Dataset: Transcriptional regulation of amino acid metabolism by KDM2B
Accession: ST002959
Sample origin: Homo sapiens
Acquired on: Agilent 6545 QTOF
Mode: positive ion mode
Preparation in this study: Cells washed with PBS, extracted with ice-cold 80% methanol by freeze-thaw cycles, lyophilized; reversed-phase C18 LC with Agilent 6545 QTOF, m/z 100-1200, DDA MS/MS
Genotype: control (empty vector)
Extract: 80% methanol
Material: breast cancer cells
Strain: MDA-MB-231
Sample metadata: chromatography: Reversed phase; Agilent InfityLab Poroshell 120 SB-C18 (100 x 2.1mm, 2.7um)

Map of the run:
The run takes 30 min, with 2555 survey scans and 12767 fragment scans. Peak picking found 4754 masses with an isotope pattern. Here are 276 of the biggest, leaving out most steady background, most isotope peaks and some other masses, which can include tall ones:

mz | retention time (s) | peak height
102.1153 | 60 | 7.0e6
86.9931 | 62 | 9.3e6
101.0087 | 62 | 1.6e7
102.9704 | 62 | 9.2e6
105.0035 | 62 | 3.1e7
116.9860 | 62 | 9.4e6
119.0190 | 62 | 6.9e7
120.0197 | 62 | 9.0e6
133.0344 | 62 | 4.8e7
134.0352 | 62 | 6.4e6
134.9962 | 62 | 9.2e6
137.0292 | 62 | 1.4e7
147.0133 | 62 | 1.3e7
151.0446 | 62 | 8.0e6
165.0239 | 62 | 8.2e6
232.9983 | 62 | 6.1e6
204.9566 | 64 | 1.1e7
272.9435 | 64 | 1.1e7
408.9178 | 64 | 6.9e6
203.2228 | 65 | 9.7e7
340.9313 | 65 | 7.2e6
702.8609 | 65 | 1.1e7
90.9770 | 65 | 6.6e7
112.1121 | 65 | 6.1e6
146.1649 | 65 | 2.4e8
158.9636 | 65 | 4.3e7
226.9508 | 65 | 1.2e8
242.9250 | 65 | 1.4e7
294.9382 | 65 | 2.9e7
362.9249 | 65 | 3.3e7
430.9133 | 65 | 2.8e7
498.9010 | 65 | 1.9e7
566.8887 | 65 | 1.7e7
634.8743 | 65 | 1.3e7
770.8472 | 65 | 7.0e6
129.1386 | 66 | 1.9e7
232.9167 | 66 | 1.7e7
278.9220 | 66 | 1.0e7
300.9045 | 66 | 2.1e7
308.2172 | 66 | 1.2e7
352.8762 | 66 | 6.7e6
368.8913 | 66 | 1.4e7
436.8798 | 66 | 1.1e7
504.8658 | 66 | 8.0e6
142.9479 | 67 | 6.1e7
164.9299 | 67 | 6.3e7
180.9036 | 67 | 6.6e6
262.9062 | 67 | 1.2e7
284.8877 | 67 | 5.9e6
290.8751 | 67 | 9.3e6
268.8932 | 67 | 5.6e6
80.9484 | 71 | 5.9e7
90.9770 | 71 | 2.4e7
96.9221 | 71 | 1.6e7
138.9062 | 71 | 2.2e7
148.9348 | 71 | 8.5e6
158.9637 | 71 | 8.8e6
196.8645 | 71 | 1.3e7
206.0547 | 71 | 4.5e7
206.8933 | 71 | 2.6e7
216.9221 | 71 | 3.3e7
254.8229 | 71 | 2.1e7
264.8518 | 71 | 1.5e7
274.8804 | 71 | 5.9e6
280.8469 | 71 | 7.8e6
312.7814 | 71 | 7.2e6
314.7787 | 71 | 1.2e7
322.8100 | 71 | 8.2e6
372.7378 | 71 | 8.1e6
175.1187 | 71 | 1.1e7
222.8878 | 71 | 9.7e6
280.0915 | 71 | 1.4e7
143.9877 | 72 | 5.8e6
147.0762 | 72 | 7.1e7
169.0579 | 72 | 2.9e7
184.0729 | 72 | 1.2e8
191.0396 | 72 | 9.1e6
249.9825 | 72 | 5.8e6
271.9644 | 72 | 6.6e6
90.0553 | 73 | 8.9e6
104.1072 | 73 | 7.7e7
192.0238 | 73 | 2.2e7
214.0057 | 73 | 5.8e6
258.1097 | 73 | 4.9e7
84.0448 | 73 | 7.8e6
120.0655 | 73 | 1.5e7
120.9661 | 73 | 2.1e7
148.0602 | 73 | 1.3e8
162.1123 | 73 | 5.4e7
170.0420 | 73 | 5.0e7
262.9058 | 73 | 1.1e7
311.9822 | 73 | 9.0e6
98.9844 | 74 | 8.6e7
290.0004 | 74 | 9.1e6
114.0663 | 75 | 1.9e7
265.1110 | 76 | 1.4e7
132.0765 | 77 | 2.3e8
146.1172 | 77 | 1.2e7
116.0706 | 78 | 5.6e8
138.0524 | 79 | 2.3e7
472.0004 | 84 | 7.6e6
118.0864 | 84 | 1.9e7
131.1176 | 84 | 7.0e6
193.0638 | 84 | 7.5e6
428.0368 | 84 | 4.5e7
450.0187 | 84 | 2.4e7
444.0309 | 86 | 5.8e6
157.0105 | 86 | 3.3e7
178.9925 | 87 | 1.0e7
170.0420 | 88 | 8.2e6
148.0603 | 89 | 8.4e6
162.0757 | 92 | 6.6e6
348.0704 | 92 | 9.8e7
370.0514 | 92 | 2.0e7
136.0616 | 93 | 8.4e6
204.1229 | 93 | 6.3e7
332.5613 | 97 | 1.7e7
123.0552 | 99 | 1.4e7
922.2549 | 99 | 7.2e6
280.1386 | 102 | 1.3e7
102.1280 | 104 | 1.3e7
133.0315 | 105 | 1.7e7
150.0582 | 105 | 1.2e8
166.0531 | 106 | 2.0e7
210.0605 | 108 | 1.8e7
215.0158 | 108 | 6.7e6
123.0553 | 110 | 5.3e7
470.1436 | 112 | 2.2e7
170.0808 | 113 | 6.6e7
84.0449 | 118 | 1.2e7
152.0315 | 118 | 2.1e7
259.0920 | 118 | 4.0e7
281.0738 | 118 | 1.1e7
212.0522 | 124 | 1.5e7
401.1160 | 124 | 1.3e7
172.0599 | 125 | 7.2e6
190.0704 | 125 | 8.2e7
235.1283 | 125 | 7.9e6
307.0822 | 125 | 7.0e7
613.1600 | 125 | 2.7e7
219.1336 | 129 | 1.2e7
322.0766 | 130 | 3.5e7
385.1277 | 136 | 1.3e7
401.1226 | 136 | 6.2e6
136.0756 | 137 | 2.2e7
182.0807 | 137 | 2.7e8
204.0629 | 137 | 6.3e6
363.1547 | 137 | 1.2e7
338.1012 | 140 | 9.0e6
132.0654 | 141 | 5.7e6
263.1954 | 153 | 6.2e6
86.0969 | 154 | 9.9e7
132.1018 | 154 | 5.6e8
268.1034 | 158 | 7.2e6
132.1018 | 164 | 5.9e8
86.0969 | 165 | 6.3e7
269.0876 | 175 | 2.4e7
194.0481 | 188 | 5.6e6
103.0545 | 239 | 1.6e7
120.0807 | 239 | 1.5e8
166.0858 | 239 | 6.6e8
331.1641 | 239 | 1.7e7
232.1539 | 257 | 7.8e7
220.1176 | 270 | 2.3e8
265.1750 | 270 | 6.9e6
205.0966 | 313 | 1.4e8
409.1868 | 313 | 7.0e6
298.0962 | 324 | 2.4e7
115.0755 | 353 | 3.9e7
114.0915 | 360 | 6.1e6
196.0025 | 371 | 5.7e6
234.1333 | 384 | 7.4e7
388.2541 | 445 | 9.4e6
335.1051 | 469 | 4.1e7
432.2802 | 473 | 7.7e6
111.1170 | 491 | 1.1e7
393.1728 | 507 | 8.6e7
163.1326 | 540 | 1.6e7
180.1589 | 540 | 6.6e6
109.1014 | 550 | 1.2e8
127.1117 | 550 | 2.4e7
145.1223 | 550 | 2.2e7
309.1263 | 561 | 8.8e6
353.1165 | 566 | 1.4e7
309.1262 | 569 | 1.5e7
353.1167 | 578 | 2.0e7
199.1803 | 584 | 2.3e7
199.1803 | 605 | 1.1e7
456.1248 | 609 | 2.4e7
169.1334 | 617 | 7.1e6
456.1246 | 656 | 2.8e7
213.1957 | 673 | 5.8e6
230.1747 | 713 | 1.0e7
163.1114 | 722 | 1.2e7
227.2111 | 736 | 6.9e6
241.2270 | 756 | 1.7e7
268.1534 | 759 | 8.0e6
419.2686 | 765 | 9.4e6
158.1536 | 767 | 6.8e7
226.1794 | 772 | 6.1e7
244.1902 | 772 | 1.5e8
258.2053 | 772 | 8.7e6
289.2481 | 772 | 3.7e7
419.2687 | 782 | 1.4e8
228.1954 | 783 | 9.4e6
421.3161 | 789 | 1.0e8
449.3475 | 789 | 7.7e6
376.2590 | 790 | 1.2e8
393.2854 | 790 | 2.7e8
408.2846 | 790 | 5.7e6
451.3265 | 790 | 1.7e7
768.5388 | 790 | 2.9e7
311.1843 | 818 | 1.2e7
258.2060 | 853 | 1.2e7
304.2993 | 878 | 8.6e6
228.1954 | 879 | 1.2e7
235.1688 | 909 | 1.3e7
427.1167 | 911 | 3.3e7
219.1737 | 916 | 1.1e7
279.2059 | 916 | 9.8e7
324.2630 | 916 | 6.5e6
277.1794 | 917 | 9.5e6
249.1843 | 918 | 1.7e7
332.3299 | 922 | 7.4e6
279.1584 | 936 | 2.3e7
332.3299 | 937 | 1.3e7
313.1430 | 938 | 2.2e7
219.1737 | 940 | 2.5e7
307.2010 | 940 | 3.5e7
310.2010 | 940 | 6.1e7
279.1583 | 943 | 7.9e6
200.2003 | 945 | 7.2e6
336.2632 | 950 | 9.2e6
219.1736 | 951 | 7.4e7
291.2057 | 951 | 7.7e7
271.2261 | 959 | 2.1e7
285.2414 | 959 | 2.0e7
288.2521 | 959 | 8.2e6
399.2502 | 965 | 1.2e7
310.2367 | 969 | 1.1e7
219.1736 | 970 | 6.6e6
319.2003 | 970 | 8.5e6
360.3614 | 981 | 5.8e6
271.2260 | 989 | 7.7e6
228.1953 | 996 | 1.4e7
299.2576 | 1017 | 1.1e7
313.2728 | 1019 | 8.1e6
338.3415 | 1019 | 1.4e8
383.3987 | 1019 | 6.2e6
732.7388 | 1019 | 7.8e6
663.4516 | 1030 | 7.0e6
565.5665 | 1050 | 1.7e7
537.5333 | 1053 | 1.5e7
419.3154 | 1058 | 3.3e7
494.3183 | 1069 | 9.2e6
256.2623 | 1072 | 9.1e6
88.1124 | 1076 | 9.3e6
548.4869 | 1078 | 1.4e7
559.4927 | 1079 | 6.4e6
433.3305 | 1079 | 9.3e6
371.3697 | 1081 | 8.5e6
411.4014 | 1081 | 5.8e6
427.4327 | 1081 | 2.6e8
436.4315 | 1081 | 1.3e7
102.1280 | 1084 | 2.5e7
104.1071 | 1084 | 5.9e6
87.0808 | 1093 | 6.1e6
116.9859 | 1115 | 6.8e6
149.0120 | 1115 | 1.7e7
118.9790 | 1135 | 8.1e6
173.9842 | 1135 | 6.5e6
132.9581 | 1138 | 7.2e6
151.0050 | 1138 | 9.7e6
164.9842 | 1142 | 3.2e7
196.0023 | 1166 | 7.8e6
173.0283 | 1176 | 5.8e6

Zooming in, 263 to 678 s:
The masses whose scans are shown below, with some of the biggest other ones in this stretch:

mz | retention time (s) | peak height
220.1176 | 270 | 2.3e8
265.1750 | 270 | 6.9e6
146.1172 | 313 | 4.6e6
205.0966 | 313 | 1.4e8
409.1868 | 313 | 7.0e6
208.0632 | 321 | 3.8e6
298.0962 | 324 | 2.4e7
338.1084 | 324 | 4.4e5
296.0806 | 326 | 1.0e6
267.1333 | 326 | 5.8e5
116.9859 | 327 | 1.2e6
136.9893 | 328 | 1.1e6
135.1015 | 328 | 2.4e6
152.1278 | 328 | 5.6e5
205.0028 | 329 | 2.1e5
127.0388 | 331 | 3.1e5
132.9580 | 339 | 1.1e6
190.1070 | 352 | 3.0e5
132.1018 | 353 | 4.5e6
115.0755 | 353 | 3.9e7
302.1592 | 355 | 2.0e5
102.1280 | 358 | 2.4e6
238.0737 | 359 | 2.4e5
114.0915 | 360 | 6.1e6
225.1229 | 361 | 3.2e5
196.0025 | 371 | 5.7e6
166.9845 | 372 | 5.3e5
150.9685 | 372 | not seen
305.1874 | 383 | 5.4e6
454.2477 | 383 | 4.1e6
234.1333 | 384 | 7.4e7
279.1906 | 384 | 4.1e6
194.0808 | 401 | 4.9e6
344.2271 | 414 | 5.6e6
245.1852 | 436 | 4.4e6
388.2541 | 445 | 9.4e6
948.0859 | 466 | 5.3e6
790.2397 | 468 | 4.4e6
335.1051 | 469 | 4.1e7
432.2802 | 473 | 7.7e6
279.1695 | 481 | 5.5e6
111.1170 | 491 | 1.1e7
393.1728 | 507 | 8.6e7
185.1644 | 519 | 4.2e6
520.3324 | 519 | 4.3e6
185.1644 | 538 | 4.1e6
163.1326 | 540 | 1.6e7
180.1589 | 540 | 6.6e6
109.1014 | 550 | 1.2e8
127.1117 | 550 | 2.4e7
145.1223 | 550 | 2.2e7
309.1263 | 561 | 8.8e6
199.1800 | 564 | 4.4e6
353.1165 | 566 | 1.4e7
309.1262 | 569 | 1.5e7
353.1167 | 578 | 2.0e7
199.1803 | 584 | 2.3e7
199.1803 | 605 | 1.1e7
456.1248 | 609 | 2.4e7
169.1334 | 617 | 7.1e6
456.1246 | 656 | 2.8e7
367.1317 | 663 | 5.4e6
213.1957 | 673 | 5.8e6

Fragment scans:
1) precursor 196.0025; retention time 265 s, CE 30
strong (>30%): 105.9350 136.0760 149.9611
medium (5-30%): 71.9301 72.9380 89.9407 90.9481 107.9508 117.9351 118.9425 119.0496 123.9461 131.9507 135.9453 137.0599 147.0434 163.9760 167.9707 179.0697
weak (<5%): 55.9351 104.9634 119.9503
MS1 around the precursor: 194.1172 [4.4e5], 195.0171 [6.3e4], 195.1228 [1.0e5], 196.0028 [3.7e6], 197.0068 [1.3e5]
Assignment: Likely inorganic or metal-containing ion. Estimated probability 0.80.

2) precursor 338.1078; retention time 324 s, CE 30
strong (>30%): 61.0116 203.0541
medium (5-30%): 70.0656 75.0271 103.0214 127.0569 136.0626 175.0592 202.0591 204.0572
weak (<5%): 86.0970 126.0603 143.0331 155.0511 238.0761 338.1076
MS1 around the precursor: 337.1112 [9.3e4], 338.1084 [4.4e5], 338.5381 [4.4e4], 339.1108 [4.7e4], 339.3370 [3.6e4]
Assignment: Low-mass fragments fit 136.0626 C5H6N5+, 70.0656 C4H8N+.

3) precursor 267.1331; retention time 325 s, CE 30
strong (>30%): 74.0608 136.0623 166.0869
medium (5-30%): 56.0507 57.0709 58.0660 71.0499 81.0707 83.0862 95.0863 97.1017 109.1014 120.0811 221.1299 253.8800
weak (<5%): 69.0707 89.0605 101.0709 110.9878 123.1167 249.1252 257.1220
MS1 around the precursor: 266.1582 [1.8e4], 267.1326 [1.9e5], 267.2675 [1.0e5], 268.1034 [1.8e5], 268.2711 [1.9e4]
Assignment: [M+H]+ of C13H18N2O4; probably H-Thr-Phe-OH, CC(O)C(N)C(=O)NC(Cc1ccccc1)C(=O)O or a near isomer. Estimated probability 0.75. Likely class: Carboxylic acids and derivatives.
Fragment ions:
  56.0507 C3H6N+
  57.0709 C4H9+
  58.0660 C3H8N+
  71.0499 C4H7O+
  74.0608 C3H8NO+
  81.0707 C6H9+
  83.0862 C6H11+
  95.0863 C7H11+
  97.1017 C7H13+
  109.1014 C8H13+
  120.0811 C8H10N+
  166.0869 C9H12NO2+
  221.1299 C12H17N2O2+ loss of CH2O2

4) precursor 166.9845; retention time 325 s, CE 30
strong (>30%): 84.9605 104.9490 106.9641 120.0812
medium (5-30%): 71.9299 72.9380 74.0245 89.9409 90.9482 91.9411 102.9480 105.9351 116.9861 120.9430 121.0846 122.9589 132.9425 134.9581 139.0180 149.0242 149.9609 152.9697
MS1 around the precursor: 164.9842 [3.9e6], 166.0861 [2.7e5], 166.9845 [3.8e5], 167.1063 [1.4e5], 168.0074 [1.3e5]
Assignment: Likely inorganic or metal-containing ion. Estimated probability 0.80.

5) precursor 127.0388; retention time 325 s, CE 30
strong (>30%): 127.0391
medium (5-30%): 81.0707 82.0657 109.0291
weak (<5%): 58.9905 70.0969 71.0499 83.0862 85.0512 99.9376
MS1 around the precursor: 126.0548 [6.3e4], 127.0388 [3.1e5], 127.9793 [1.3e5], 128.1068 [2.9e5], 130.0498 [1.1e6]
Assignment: Best ion formula, uncertain: C6H7O3+.

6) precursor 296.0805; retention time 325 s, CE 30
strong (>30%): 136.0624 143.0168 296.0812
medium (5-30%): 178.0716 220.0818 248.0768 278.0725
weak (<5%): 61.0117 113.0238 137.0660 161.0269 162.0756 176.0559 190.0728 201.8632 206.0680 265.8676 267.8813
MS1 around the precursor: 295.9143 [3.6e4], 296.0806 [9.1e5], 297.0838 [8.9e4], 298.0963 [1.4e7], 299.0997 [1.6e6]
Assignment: C11H14N5O3S+; most likely C11H13N5O3S as [M+H]+. No structure assigned. Estimated probability 0.75.
Structure candidates for C11H13N5O3S [M+H]+, most likely first:
  CSC=C1OC(n2cnc3c(N)ncnc32)C(O)C1O, p=47%
  something else, p=53%
Fragment ions:
  61.0117 C2H5S+
  136.0624 C5H6N5+
  143.0168 C6H7O2S+
  278.0725 C11H12N5O2S+ loss of H2O
  296.0812 C11H14N5O3S+ (precursor)

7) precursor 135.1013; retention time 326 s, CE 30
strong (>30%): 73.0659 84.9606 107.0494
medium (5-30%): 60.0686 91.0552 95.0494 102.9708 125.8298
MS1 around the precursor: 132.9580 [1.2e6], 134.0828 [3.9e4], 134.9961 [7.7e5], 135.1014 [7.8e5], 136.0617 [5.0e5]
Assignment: The ion is C6H15O3+. A better scan would help confirm this. Some main peaks are unassigned, so the spectrum may be mixed.

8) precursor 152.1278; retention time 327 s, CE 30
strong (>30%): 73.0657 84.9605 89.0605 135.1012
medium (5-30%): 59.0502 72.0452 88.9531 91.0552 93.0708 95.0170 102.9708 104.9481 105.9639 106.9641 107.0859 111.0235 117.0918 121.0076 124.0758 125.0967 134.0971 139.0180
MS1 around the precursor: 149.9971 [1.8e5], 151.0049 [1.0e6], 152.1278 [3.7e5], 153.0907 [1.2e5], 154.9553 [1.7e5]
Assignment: [M+NH4]+ of C6H14O3; best candidate, uncertain: 2-(2-Ethoxyethoxy)ethanol, CCOCCOCCO.

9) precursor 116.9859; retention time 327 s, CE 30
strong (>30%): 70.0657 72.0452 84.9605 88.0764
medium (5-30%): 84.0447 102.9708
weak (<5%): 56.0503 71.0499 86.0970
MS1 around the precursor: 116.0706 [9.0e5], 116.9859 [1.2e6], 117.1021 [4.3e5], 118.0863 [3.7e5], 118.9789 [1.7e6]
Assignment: Mass differences fit CH4O to 84.9605.

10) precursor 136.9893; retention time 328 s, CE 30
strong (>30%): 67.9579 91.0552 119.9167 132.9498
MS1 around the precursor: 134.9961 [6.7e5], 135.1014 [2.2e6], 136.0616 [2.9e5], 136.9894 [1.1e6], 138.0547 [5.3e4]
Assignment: Likely inorganic or metal-containing ion. Estimated probability 0.65.

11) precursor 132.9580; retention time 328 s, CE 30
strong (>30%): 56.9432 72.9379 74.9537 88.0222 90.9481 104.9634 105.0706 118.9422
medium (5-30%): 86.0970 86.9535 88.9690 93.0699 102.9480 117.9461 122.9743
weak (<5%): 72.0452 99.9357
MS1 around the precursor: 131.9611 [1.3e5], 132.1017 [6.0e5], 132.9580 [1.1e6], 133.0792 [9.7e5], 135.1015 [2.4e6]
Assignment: Likely inorganic or metal-containing ion. Estimated probability 0.80.

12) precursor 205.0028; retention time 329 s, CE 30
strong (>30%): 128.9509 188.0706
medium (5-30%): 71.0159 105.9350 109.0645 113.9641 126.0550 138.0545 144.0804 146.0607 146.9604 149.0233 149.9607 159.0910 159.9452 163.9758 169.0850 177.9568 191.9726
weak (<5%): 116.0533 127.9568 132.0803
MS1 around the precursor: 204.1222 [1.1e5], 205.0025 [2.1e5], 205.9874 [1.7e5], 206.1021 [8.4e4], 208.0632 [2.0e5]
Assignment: Likely iron adduct ion: FeC5H11NO4+. Estimated probability 0.95.

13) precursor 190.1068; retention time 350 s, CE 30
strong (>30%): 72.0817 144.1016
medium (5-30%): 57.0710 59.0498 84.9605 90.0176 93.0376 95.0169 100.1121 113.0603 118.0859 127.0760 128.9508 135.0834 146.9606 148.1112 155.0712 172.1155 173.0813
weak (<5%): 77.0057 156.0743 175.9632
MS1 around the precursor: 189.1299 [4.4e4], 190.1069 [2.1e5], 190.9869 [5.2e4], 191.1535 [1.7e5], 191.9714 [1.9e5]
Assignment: The ion is C8H16NO4+. Estimated probability 1.00. Likely class: Carboxylic acids and derivatives.
Fragment ions:
  57.0710 C4H9+
  59.0498 C3H7O+
  72.0817 C4H10N+
  100.1121 C6H14N+ loss of C2H2O4
  113.0603 C6H9O2+ loss of C2H7NO2
  118.0859 C5H12NO2+ loss of C3H4O2
  127.0760 C7H11O2+ loss of CH5NO2
  144.1016 C7H14NO2+ loss of CH2O2
  155.0712 C8H11O3+ loss of H2O + NH3
  173.0813 C8H13O4+ loss of NH3

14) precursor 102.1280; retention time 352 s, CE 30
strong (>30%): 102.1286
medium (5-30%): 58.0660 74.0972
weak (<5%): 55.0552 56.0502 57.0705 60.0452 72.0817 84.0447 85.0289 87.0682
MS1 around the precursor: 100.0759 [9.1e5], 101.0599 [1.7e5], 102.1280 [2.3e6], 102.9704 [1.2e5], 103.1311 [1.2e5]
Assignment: [M+H]+ of C6H15N; best candidate, uncertain: Triethylamine, CCN(CC)CC. Estimated probability 0.54. Likely class: Organonitrogen compounds.
Structure candidates for C6H15N [M+H]+, most likely first:
  Triethylamine, CCN(CC)CC, p=54%
  something else, p=46%
Fragment ions:
  55.0552 C4H7+
  57.0705 C4H9+ loss of C2H7N
  58.0660 C3H8N+ loss of C3H8
  72.0817 C4H10N+ loss of C2H6
  74.0972 C4H12N+ loss of C2H4
  102.1286 C6H16N+ (precursor)

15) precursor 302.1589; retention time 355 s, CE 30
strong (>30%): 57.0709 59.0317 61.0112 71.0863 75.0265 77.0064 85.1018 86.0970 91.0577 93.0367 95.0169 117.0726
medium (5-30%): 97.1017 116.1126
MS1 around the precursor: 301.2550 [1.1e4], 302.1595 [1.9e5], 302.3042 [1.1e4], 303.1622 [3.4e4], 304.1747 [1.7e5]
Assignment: Best ion formula, uncertain: C14H24NO6+. A better scan would help confirm this. Some main peaks are unassigned, so the spectrum may be mixed.

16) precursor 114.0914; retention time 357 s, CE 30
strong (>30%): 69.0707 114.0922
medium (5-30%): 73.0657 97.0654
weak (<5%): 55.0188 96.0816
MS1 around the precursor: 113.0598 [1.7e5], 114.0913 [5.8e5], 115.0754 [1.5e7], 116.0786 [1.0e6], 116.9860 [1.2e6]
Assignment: The ion is C6H12NO+. Estimated probability 1.00.
Fragment ions:
  69.0707 C5H9+ loss of CH3NO
  73.0657 C4H9O+ loss of C2H3N
  97.0654 C6H9O+ loss of NH3
  114.0922 C6H12NO+ (precursor)

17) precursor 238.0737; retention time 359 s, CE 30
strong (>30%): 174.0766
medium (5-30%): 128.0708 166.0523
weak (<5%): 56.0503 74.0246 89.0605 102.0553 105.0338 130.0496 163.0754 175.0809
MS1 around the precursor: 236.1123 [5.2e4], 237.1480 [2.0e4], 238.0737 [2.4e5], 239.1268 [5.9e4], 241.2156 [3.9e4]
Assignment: C8H16NO5S+; most likely C8H15NO5S as [M+H]+. No structure assigned. Estimated probability 0.99. Likely class: Carboxylic acids and derivatives.
Structure candidates for C8H15NO5S [M+H]+, most likely first:
  CC(O)C(=O)NC(CCS(C)=O)C(=O)O (in silico), p=20%
  something else, p=80%
Fragment ions:
  89.0605 C4H9O2+
  102.0553 C4H8NO2+
  105.0338 C7H5O+
  128.0708 C6H10NO2+
  174.0766 C7H12NO4+ loss of CH4OS

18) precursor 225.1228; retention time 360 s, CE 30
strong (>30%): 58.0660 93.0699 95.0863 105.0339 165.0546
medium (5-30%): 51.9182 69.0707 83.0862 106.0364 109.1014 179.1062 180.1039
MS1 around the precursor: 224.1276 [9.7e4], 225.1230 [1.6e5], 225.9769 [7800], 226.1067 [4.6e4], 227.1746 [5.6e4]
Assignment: The ion is C11H17N2O3+. Estimated probability 0.99.
Fragment ions:
  58.0660 C3H8N+
  69.0707 C5H9+
  83.0862 C6H11+
  93.0699 C7H9+
  95.0863 C7H11+
  105.0339 C7H5O+
  109.1014 C8H13+
  165.0546 C9H9O3+ loss of C2H8N2

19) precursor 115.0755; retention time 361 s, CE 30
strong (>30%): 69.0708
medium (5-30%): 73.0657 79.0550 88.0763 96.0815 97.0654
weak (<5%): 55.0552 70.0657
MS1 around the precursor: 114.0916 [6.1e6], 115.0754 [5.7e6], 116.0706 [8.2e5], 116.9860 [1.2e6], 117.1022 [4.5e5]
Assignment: C6H11O2+; most likely C6H10O2 as [M+H]+. No structure assigned. Estimated probability 0.96. Likely class: Lactones.
Fragment ions:
  69.0708 C5H9+ loss of CH2O2
  73.0657 C4H9O+ loss of C2H2O
  79.0550 C6H7+ loss of 2 H2O
  97.0654 C6H9O+ loss of H2O

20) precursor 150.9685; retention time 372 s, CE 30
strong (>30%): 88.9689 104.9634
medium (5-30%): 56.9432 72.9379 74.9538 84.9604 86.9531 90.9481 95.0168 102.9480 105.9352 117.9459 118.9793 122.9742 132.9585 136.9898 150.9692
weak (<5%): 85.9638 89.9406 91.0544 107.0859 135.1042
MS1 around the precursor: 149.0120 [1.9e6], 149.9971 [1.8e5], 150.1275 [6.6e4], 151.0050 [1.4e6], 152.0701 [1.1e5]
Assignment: Likely inorganic or metal-containing ion. Estimated probability 0.80.

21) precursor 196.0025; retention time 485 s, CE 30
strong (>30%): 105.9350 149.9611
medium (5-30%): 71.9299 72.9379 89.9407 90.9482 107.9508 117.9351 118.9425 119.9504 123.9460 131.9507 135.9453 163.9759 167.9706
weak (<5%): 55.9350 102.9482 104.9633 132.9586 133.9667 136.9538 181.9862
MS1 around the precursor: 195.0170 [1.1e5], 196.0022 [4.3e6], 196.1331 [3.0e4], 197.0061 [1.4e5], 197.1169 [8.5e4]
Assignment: Likely inorganic or metal-containing ion. Estimated probability 0.80.

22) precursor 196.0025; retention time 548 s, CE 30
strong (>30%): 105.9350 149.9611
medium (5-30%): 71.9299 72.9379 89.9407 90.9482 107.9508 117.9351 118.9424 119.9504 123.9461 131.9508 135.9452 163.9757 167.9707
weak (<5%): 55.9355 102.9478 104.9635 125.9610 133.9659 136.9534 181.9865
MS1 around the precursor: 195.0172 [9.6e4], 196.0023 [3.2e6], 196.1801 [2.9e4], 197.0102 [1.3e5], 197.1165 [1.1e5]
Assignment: Likely inorganic or metal-containing ion. Estimated probability 0.80.

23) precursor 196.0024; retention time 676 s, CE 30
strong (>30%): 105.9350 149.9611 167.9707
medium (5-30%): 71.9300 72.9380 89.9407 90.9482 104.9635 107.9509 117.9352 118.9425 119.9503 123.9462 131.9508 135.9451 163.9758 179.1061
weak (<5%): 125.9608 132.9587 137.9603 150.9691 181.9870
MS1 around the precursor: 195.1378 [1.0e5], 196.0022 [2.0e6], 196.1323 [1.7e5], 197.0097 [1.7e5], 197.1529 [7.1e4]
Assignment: Likely inorganic or metal-containing ion. Estimated probability 0.80.

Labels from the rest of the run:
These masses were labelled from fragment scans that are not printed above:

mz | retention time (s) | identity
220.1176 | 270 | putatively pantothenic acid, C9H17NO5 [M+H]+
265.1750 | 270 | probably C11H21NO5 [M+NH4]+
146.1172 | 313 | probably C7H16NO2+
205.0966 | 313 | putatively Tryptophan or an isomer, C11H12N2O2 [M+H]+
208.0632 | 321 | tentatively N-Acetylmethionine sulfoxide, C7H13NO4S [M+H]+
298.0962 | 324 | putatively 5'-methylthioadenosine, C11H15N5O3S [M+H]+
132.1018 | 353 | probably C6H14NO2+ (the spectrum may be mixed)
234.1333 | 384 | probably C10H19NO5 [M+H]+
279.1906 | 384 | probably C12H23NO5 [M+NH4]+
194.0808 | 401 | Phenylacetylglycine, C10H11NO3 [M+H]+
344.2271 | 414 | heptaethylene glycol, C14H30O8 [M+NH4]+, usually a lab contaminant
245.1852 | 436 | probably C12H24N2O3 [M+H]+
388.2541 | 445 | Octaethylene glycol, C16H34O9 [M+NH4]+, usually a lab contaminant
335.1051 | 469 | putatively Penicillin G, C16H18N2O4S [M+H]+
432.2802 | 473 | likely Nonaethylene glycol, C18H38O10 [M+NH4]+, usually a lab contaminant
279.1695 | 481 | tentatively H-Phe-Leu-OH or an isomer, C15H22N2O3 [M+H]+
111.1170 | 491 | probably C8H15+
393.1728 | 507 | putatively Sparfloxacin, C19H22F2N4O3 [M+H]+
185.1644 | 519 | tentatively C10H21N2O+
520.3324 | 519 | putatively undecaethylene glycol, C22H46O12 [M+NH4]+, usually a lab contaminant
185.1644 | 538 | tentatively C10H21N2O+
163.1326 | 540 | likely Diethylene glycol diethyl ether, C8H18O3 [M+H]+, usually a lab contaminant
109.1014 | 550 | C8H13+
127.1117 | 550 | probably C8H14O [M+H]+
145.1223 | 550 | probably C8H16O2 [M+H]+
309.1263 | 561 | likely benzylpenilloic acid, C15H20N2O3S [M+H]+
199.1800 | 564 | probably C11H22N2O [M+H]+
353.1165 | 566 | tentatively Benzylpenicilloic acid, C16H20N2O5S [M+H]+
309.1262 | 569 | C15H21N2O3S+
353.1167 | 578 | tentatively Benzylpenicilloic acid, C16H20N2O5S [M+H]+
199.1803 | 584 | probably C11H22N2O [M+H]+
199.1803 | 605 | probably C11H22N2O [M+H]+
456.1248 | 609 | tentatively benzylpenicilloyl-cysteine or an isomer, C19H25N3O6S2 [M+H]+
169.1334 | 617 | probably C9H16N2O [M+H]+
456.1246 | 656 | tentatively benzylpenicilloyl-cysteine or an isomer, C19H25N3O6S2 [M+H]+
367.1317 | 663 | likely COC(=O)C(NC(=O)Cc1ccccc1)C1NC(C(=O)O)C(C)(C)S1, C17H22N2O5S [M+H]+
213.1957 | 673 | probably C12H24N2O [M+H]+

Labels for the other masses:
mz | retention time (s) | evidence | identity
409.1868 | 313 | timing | probably [2M+H]+ of the molecule that gives 205.0966 (putatively Tryptophan or an isomer)
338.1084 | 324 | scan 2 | unknown
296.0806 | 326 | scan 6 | probably C11H13N5O3S [M+H]+
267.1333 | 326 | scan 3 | likely H-Thr-Phe-OH or an isomer, C13H18N2O4 [M+H]+
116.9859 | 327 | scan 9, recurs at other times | unknown (perhaps background, or a peak's tail)
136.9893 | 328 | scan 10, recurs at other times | probably an inorganic or metal-containing ion (perhaps background, or a peak's tail)
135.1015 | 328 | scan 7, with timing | probably [M+H]+ of the molecule that gives 152.1278 (tentatively 2-(2-Ethoxyethoxy)ethanol), usually a lab contaminant
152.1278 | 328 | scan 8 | tentatively 2-(2-Ethoxyethoxy)ethanol, C6H14O3 [M+NH4]+, usually a lab contaminant
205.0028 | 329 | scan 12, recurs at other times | probably an iron adduct ion (perhaps background, or a peak's tail)
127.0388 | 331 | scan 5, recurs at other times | tentatively C6H7O3+ (perhaps background, or a peak's tail)
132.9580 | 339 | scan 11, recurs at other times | probably an inorganic or metal-containing ion (perhaps background, or a peak's tail)
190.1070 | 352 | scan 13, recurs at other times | C8H16NO4+ (perhaps background, or a peak's tail)
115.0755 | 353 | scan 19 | probably C6H10O2 [M+H]+
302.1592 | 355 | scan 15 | tentatively C14H24NO6+ (the spectrum may be mixed)
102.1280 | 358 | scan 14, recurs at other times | tentatively Triethylamine, C6H15N [M+H]+, usually a lab contaminant (perhaps background, or a peak's tail)
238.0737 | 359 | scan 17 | probably C8H15NO5S [M+H]+
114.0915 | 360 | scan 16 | C6H12NO+
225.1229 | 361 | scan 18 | C11H17N2O3+
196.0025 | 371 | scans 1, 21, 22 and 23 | probably an inorganic or metal-containing ion
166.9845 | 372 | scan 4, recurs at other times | probably an inorganic or metal-containing ion (perhaps background, or a peak's tail)
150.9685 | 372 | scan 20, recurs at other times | probably an inorganic or metal-containing ion (not in the survey scan, so doubtful) (perhaps background, or a peak's tail)
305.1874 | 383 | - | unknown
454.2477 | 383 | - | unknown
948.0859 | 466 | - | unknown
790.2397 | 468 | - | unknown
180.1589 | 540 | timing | probably [M+NH4]+ of the molecule that gives 163.1326 (likely Diethylene glycol diethyl ether), usually a lab contaminant

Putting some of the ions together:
- At 313 s, 2 masses probably come from one molecule, putatively Tryptophan or an isomer (C11H12N2O2): 205.0966 [M+H]+ and 409.1868 [2M+H]+.
- At 328 s, 2 masses probably come from one molecule, tentatively 2-(2-Ethoxyethoxy)ethanol (C6H14O3), usually a lab contaminant: 152.1278 [M+NH4]+ and 135.1015 [M+H]+.
- At 540 s, 2 masses probably come from one molecule, likely Diethylene glycol diethyl ether (C8H18O3), usually a lab contaminant: 163.1326 [M+H]+ and 180.1589 [M+NH4]+.